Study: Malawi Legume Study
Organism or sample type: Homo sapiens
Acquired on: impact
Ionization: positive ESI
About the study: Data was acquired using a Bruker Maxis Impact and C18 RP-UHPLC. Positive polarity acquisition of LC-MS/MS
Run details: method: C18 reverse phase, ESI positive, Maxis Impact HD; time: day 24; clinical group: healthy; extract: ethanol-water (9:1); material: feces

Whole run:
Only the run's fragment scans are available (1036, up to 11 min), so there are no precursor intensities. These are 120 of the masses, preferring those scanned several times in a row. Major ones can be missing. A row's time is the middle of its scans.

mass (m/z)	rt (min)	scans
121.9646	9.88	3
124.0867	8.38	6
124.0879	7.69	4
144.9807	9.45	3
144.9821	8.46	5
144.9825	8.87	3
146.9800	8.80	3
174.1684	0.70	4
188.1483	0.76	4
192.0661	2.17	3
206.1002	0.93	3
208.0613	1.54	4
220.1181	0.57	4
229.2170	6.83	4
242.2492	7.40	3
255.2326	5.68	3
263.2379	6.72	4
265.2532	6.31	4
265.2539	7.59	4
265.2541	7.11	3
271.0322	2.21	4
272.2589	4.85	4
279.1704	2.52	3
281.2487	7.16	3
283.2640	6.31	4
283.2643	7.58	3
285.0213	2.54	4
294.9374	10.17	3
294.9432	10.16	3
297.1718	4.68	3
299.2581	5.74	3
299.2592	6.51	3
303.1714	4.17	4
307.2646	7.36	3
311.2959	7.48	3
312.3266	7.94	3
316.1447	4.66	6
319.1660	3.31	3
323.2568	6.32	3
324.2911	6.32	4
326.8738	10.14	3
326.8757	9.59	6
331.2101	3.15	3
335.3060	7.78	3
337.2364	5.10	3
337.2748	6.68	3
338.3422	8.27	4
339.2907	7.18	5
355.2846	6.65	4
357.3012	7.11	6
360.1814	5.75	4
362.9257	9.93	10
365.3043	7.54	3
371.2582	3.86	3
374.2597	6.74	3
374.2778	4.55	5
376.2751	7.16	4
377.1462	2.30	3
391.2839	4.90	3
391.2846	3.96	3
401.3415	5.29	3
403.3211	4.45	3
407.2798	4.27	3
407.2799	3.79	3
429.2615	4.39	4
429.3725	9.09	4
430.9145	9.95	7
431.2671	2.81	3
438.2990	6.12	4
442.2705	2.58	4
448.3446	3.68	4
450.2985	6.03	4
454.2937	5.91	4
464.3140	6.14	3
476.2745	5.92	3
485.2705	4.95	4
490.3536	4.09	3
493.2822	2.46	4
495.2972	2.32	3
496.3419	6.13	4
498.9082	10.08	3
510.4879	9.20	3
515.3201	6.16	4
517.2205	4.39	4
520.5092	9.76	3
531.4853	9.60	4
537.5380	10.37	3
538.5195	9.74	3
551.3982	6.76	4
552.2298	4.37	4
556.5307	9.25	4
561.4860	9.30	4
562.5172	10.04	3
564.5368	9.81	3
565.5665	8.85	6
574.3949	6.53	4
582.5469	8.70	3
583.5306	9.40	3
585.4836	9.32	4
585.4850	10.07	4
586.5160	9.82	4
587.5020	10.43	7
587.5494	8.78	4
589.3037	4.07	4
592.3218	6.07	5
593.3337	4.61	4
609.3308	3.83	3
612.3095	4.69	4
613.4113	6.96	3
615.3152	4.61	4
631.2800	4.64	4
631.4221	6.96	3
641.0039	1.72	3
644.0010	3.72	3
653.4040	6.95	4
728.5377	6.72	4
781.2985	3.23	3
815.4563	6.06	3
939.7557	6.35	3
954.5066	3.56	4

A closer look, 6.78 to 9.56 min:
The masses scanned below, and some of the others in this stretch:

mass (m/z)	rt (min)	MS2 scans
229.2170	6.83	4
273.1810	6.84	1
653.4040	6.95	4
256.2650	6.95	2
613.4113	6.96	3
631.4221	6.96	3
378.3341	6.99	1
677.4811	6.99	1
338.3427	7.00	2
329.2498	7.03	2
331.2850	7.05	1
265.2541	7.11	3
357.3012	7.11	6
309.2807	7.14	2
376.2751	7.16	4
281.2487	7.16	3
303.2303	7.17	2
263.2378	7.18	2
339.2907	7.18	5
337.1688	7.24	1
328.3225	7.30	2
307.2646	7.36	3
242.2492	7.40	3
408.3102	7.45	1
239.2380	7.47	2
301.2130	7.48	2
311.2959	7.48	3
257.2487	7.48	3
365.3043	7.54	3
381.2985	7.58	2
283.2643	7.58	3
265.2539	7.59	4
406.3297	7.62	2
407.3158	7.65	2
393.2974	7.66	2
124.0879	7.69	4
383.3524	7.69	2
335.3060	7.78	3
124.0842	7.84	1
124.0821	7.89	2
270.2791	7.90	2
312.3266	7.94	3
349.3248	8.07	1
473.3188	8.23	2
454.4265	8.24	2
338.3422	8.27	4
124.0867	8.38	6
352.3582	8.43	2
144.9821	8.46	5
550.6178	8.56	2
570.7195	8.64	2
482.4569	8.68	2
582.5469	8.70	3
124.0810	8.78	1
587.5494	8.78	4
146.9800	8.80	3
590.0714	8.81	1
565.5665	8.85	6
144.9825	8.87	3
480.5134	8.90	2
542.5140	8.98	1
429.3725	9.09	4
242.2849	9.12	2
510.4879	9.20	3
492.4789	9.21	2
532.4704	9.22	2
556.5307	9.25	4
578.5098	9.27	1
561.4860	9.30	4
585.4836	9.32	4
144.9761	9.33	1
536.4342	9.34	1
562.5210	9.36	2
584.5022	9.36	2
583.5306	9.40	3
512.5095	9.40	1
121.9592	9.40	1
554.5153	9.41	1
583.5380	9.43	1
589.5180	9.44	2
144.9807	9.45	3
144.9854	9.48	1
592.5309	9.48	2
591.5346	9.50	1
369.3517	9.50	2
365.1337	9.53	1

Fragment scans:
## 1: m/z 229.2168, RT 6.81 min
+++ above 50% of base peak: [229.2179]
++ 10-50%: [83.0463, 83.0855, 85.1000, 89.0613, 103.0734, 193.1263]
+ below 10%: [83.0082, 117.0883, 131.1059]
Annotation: C14H29O2+; most likely C14H28O2 as [M+H]+. No structure assigned.

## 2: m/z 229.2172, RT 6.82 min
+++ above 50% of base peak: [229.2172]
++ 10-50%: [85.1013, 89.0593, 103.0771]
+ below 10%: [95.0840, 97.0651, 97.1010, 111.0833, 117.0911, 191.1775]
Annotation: Composition C14H29O2+; not identified further.

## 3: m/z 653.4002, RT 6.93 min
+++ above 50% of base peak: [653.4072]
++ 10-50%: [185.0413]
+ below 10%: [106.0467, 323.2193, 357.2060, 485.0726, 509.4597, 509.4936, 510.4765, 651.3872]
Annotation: Best ion formula, uncertain: C37H58NaO8+. This ion alone may not settle the call.

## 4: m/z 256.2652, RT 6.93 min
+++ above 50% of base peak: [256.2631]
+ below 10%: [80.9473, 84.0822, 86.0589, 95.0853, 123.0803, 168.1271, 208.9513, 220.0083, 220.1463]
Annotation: Best ion formula, uncertain: C16H34NO+. A better scan would help confirm this.

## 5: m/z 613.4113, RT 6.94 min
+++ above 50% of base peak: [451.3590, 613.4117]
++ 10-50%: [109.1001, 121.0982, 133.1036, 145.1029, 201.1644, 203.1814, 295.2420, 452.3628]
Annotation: Best ion formula, uncertain: C37H57O7+. Estimated probability 0.55.
Annotated peaks: m/z 109.1001 C8H13+ | m/z 145.1029 C11H13+ | m/z 201.1644 C15H21+ | m/z 203.1814 C15H23+ | m/z 295.2420 C22H31+ | m/z 451.3590 C31H47O2+ | m/z 613.4117 C37H57O7+ (precursor)

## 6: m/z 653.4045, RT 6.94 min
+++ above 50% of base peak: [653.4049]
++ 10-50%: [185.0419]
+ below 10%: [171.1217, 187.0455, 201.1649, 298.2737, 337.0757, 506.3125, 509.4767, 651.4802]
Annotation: Best ion formula, uncertain: C37H58NaO8+. This ion alone may not settle the call. Estimated probability 0.78.
Annotated peaks: m/z 185.0419 C6H10NaO5+ | m/z 201.1649 C15H21+ | m/z 653.4049 C37H58NaO8+ (precursor)

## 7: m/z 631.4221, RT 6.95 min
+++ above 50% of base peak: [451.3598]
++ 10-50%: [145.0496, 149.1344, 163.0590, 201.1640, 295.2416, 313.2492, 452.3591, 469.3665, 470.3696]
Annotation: Best ion formula, uncertain: C37H59O8+. Estimated probability 0.80.
Annotated peaks: m/z 145.0496 C6H9O4+ | m/z 163.0590 C6H11O5+ | m/z 201.1640 C15H21+ | m/z 295.2416 C22H31+ | m/z 451.3598 C31H47O2+ | m/z 469.3665 C31H49O3+

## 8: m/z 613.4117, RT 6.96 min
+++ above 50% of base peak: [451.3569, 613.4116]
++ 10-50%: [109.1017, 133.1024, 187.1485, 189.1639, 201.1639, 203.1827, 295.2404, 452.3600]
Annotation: Best ion formula, uncertain: C37H57O7+. This ion alone may not settle the call. Estimated probability 0.77.
Annotated peaks: m/z 109.1017 C8H13+ | m/z 133.1024 C10H13+ | m/z 187.1485 C14H19+ | m/z 189.1639 C14H21+ | m/z 201.1639 C15H21+ | m/z 295.2404 C22H31+ | m/z 451.3569 C31H47O2+ | m/z 613.4116 C37H57O7+ (precursor)

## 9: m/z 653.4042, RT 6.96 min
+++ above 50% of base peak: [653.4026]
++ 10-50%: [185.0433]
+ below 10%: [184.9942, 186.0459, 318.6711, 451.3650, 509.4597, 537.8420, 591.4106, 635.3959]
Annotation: Best ion formula, uncertain: C37H58NaO8+. Estimated probability 0.57.

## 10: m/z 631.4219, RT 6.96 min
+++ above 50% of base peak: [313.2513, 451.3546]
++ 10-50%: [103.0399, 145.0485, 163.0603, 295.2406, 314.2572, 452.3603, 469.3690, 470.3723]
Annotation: Composition C37H59O8+; not identified further. Estimated probability 0.94.
Annotated peaks: m/z 103.0399 C4H7O3+ | m/z 145.0485 C6H9O4+ | m/z 163.0603 C6H11O5+ | m/z 295.2406 C22H31+ | m/z 313.2513 C22H33O+ | m/z 451.3546 C31H47O2+ | m/z 469.3690 C31H49O3+

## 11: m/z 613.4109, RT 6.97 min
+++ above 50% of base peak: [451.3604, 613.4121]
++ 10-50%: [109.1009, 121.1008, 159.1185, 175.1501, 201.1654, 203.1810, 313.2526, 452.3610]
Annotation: Best ion formula, uncertain: C37H57O7+. This ion alone may not settle the call. Estimated probability 0.76.
Annotated peaks: m/z 109.1009 C8H13+ | m/z 121.1008 C9H13+ | m/z 159.1185 C12H15+ | m/z 201.1654 C15H21+ | m/z 203.1810 C15H23+ | m/z 313.2526 C22H33O+ | m/z 451.3604 C31H47O2+ | m/z 613.4121 C37H57O7+ (precursor)

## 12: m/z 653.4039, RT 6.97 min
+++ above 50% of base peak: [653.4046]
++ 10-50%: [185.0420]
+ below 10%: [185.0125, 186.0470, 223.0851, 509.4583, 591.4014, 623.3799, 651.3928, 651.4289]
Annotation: Best ion formula, uncertain: C37H58NaO8+. Estimated probability 0.53.
Annotated peaks: m/z 185.0420 C6H10NaO5+ | m/z 591.4014 C36H56NaO5+ (loss of CH2O3) | m/z 653.4046 C37H58NaO8+ (precursor)
Ranked candidates for C37H58O8 [M+Na]+: Palustrisoic acid B, C=C(CCC(C)C1CCC2(C)C3=C(CC(O)C12C)C1(C)CCC(OC(=O)CC(C)(O)CC(=O)O)C(C)(C)C1CC3)C(C)C(=O)O 0.05 | C=C(CCC(C)C1CCC2(C)C3=C(CC(O)C12C)C1(C)CCC(OC(=O)CC(O)CC(=O)OC)C(C)(C)C1CC3)C(C)C(=O)O 0.05 | not listed 0.90

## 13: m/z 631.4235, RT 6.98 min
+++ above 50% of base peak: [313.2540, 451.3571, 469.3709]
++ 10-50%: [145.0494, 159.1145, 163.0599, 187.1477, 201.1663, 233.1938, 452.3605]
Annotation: Best ion formula, uncertain: C37H59O8+. Estimated probability 0.63.
Annotated peaks: m/z 145.0494 C6H9O4+ | m/z 163.0599 C6H11O5+ | m/z 187.1477 C14H19+ | m/z 313.2540 C22H33O+ | m/z 451.3571 C31H47O2+ | m/z 469.3709 C31H49O3+
Ranked candidates for C37H58O8 [M+H]+: Palustrisoic acid B, C=C(CCC(C)C1CCC2(C)C3=C(CC(O)C12C)C1(C)CCC(OC(=O)CC(C)(O)CC(=O)O)C(C)(C)C1CC3)C(C)C(=O)O 0.15 | Palustrisoic acid D, C=C(CCC(CO)C1CCC2(C)C3=C(CCC12C)C1(C)CCC(OC(=O)CC(C)(O)CC(=O)O)C(C)(C)C1CC3)C(C)C(=O)O 0.09 | not listed 0.76

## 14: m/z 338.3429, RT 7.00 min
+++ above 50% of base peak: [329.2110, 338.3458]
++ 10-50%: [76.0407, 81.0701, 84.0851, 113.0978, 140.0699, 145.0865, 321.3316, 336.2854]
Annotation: Best ion formula, uncertain: C22H44NO+. A better scan would help confirm this.

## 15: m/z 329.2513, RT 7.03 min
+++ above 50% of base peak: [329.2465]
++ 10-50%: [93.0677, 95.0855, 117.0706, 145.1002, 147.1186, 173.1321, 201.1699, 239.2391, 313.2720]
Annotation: Small ions: 117.0706 C9H9+.

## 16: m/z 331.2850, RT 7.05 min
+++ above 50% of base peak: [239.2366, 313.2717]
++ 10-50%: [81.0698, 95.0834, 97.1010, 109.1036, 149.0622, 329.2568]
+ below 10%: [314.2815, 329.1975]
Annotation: C19H39O4+; most likely C19H38O4 as [M+H]+. No structure assigned. Estimated probability 0.90.
Annotated peaks: m/z 81.0698 C6H9+ | m/z 97.1010 C7H13+ | m/z 239.2366 C16H31O+ (loss of C3H8O3) | m/z 313.2717 C19H37O3+ (loss of H2O)

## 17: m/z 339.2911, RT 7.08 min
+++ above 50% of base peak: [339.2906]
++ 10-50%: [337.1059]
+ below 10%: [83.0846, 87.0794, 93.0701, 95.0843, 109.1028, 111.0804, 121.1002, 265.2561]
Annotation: Best ion formula, uncertain: C21H39O3+.

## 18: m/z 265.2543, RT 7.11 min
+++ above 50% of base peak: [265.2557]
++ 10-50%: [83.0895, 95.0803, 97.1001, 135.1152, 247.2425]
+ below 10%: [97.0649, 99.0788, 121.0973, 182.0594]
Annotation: Composition C18H33O+; not identified further. A better scan would help confirm this.

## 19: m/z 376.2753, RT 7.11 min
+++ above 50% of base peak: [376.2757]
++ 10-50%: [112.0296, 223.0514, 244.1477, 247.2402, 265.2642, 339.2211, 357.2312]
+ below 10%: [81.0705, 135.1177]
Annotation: Small ions: 135.1177 C10H15+, 81.0705 C6H9+.

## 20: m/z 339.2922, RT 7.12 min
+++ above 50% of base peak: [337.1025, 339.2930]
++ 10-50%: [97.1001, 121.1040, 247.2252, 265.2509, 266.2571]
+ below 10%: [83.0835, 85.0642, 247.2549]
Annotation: Composition C21H39O3+; not identified further. A better scan would help confirm this. Much of the strong signal is not assigned to this ion.

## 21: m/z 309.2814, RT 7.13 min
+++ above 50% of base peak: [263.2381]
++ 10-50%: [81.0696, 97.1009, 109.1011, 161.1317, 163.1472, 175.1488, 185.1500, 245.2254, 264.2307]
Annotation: C20H37O2+; most likely C20H36O2 as [M+H]+. No structure assigned. Estimated probability 0.74.
Annotated peaks: m/z 81.0696 C6H9+ | m/z 97.1009 C7H13+ | m/z 109.1011 C8H13+ | m/z 161.1317 C12H17+ | m/z 163.1472 C12H19+ | m/z 245.2254 C18H29+ | m/z 263.2381 C18H31O+ (loss of C2H6O)

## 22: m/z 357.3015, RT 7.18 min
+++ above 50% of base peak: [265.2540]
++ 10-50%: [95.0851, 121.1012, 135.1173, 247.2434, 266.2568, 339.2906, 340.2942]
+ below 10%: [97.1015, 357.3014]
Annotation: C21H40O4, seen as [M+H]+: MG 18:1. Double-bond position and branching are not determined.
Annotated peaks: m/z 95.0851 C7H11+ | m/z 97.1015 C7H13+ | m/z 121.1012 C9H13+ | m/z 135.1173 C10H15+ | m/z 247.2434 C18H31+ | m/z 265.2540 C18H33O+ (loss of C3H8O3) | m/z 339.2906 C21H39O3+ (loss of H2O) | m/z 357.3014 C21H41O4+ (precursor)

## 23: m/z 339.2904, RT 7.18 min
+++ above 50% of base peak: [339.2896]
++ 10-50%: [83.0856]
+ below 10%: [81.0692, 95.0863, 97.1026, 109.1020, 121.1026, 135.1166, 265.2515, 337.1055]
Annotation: Appears at about the same time as scan 22, and the two masses fit one molecule, C21H40O4, as [M+H]+ there and [M+H-H2O]+ here. That would make the ion C21H39O3+.
Annotated peaks: m/z 81.0692 C6H9+ | m/z 83.0856 C6H11+ | m/z 95.0863 C7H11+ | m/z 97.1026 C7H13+ | m/z 109.1020 C8H13+ | m/z 121.1026 C9H13+ | m/z 135.1166 C10H15+ | m/z 265.2515 C18H33O+ (loss of C3H6O2) | m/z 339.2896 C21H39O3+ (precursor)

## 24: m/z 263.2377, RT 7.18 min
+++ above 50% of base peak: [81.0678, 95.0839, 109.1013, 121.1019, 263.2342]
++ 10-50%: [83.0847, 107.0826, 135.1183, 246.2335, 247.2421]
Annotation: Small ions: 135.1183 C10H15+, 121.1019 C9H13+, 109.1013 C8H13+, 83.0847 C6H11+.

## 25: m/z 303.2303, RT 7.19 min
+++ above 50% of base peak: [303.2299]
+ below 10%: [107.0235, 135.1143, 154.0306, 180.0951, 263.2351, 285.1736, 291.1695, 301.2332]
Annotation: Best ion formula, uncertain: C18H32NaO2+. A better scan would help confirm this.

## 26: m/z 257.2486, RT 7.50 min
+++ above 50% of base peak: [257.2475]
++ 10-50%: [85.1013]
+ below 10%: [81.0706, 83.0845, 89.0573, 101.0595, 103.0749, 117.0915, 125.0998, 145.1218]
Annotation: Composition C16H33O2+; not identified further. Estimated probability 0.99.
Annotated peaks: m/z 81.0706 C6H9+ | m/z 83.0845 C6H11+ | m/z 85.1013 C6H13+ | m/z 101.0595 C5H9O2+ | m/z 103.0749 C5H11O2+ | m/z 117.0915 C6H13O2+ | m/z 145.1218 C8H17O2+ | m/z 257.2475 C16H33O2+ (precursor)

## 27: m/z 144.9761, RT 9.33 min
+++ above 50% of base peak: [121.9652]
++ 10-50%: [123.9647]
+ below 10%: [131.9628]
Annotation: Reads as inorganic or metal-containing ion. A better scan would help confirm this. Estimated probability 0.59.

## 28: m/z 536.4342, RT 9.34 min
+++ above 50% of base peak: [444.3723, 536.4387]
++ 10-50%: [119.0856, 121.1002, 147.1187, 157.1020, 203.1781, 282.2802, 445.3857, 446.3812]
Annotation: Small ions: 157.1020 C12H13+.

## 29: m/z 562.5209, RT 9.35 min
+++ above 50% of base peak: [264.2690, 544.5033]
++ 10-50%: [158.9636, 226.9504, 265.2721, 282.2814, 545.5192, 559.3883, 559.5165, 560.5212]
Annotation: ceramide; Cer 18:1;O2/18:2; C36H67NO3; [M+H]+.
Annotated peaks: m/z 264.2690 C18H34N+ | m/z 282.2814 C18H36NO+

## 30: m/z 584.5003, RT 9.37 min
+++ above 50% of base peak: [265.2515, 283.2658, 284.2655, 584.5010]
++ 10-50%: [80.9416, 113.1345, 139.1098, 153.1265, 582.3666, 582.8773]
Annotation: Comes out with scan 29, and the two masses fit one molecule, C36H67NO3, as [M+H]+ there and [M+Na]+ here. The ion is then C36H67NNaO3+.

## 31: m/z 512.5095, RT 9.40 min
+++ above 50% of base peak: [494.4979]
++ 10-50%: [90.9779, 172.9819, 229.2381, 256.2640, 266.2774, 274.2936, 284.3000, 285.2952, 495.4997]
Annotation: Composition C32H66NO3+; not identified further. A better scan would help confirm this.

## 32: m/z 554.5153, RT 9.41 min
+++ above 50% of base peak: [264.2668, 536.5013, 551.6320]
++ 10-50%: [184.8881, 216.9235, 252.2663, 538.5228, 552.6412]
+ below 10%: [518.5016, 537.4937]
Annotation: Composition C34H68NO4+; not identified further.

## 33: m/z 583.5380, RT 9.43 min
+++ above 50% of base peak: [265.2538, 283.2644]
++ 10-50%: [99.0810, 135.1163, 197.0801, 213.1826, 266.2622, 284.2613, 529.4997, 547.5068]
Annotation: Best ion formula, uncertain: C38H72NaO2+. This ion alone may not settle the call. Estimated probability 0.75.
Annotated peaks: m/z 99.0810 C6H11O+ | m/z 135.1163 C10H15+ | m/z 265.2538 C18H33O+ | m/z 283.2644 C18H35O2+

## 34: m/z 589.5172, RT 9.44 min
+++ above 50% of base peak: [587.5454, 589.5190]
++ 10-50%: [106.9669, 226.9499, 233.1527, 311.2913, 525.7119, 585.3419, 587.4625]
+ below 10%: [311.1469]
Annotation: Best ion formula, uncertain: C36H70NaO4+. A better scan would help confirm this.

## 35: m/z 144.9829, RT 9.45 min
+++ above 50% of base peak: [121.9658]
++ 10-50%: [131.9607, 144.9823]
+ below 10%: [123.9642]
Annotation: Reads as inorganic or metal-containing ion. Estimated probability 0.80.

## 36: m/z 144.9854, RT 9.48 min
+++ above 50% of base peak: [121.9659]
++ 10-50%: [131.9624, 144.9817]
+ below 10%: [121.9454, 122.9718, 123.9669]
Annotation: Best ion formula, uncertain: C5H2N2NaS+. Much of the strong signal is not assigned to this ion.

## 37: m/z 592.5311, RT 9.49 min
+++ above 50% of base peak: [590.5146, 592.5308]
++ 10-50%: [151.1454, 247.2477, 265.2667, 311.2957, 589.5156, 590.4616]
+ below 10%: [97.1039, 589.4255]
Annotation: Best ion formula, uncertain: C37H70NO4+.

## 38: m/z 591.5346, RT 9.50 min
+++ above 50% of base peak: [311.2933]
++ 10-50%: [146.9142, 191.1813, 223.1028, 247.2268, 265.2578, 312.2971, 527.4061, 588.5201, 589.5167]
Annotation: Best ion formula, uncertain: C38H71O4+. Estimated probability 0.84.
Annotated peaks: m/z 191.1813 C14H23+ | m/z 247.2268 C14H31O3+ | m/z 311.2933 C20H39O2+

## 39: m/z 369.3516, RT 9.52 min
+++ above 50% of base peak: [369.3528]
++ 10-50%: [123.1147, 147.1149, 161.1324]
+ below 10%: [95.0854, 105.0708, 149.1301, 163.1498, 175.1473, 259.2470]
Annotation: Composition C27H45+; not identified further.

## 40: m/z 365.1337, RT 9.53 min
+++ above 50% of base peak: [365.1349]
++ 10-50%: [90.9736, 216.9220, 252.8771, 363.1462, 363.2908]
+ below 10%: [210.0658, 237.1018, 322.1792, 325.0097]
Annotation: Best ion formula, uncertain: C20H22NaO5+. A better scan would help confirm this.

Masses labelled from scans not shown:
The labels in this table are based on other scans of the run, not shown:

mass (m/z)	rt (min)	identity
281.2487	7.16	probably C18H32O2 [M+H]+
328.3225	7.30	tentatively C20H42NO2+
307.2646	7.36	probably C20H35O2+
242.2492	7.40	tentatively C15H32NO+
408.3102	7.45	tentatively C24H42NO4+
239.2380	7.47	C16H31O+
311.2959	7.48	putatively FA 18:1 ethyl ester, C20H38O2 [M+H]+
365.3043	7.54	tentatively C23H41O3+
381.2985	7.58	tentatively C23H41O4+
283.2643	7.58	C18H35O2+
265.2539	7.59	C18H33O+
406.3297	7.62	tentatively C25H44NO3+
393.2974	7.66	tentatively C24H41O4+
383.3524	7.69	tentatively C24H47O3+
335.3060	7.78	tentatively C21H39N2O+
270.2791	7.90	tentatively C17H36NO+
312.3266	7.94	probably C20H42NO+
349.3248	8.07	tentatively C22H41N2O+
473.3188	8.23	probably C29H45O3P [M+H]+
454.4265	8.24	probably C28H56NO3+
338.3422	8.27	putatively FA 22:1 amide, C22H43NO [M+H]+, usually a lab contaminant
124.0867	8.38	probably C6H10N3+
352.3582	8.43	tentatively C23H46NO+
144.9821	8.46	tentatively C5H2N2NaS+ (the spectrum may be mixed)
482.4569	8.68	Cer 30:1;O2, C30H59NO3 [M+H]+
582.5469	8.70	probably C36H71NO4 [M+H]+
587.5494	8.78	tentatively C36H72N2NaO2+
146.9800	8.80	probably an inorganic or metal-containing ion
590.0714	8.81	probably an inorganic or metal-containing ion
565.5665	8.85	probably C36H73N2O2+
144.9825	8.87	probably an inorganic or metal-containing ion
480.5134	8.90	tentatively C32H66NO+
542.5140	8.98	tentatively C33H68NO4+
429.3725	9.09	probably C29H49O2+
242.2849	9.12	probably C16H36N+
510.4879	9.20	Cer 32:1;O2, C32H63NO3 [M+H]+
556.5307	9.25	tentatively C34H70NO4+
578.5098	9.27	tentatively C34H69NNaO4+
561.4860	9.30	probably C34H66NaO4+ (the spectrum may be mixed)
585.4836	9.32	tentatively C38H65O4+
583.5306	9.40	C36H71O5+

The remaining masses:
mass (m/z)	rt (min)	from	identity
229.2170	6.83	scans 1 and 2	probably C14H28O2 [M+H]+
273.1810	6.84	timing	probably [M+2Na-H]+ of the molecule that gives 229.2170 (C14H28O2)
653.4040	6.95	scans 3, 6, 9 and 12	tentatively C37H58NaO8+
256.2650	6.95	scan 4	tentatively C16H34NO+
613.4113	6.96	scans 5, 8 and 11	tentatively C37H57O7+
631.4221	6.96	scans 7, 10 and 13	tentatively C37H59O8+
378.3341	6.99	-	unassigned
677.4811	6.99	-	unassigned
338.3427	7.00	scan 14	tentatively C22H44NO+
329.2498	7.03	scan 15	unassigned
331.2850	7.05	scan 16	probably C19H38O4 [M+H]+
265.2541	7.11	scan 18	probably C18H33O+
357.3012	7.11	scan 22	putatively MG 18:1, C21H40O4 [M+H]+
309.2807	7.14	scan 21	probably C20H36O2 [M+H]+
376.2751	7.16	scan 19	unassigned
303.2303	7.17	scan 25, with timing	probably [M+Na]+ of the molecule that gives 281.2487 (C18H32O2)
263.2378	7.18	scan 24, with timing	probably [M+H-H2O]+ of the molecule that gives 281.2487 (C18H32O2)
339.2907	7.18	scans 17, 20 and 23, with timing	probably [M+H-H2O]+ of the molecule that gives 357.3012 (putatively MG 18:1)
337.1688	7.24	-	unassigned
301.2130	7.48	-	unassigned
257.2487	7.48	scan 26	C16H33O2+
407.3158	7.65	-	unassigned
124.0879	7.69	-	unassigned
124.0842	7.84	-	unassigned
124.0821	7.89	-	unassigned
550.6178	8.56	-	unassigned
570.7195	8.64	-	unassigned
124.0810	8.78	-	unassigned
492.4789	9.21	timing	probably [M+H-H2O]+ of the molecule that gives 510.4879 (Cer 32:1;O2)
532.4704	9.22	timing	probably [M+Na]+ of the molecule that gives 510.4879 (Cer 32:1;O2)
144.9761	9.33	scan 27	probably an inorganic or metal-containing ion
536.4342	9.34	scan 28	unassigned
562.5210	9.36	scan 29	Cer 18:1;O2/18:2, C36H67NO3 [M+H]+
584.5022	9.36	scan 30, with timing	probably [M+Na]+ of the molecule that gives 562.5210 (Cer 18:1;O2/18:2)
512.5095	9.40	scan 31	probably C32H66NO3+
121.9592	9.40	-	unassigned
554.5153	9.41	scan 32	probably C34H68NO4+
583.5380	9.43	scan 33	tentatively C38H72NaO2+
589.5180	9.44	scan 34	tentatively C36H70NaO4+
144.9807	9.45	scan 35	probably an inorganic or metal-containing ion
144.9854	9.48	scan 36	tentatively C5H2N2NaS+ (the spectrum may be mixed)
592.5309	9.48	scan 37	tentatively C37H70NO4+
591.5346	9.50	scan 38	tentatively C38H71O4+
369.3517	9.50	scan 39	probably C27H45+
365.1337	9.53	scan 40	tentatively C20H22NaO5+

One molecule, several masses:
- At 6.83 min, 2 masses probably come from one molecule, C14H28O2: 229.2170 [M+H]+ and 273.1810 [M+2Na-H]+.
- At 7.11 min, 2 masses probably come from one molecule, putatively MG 18:1 (C21H40O4): 357.3012 [M+H]+ and 339.2907 [M+H-H2O]+.
- At 7.16 min, 3 masses probably come from one molecule, C18H32O2: 281.2487 [M+H]+, 303.2303 [M+Na]+ and 263.2378 [M+H-H2O]+.
- At 9.20 min, 3 masses probably come from one molecule, Cer 32:1;O2 (C32H63NO3): 510.4879 [M+H]+, 532.4704 [M+Na]+ and 492.4789 [M+H-H2O]+.
- At 9.36 min, 2 masses probably come from one molecule, Cer 18:1;O2/18:2 (C36H67NO3): 562.5210 [M+H]+ and 584.5022 [M+Na]+.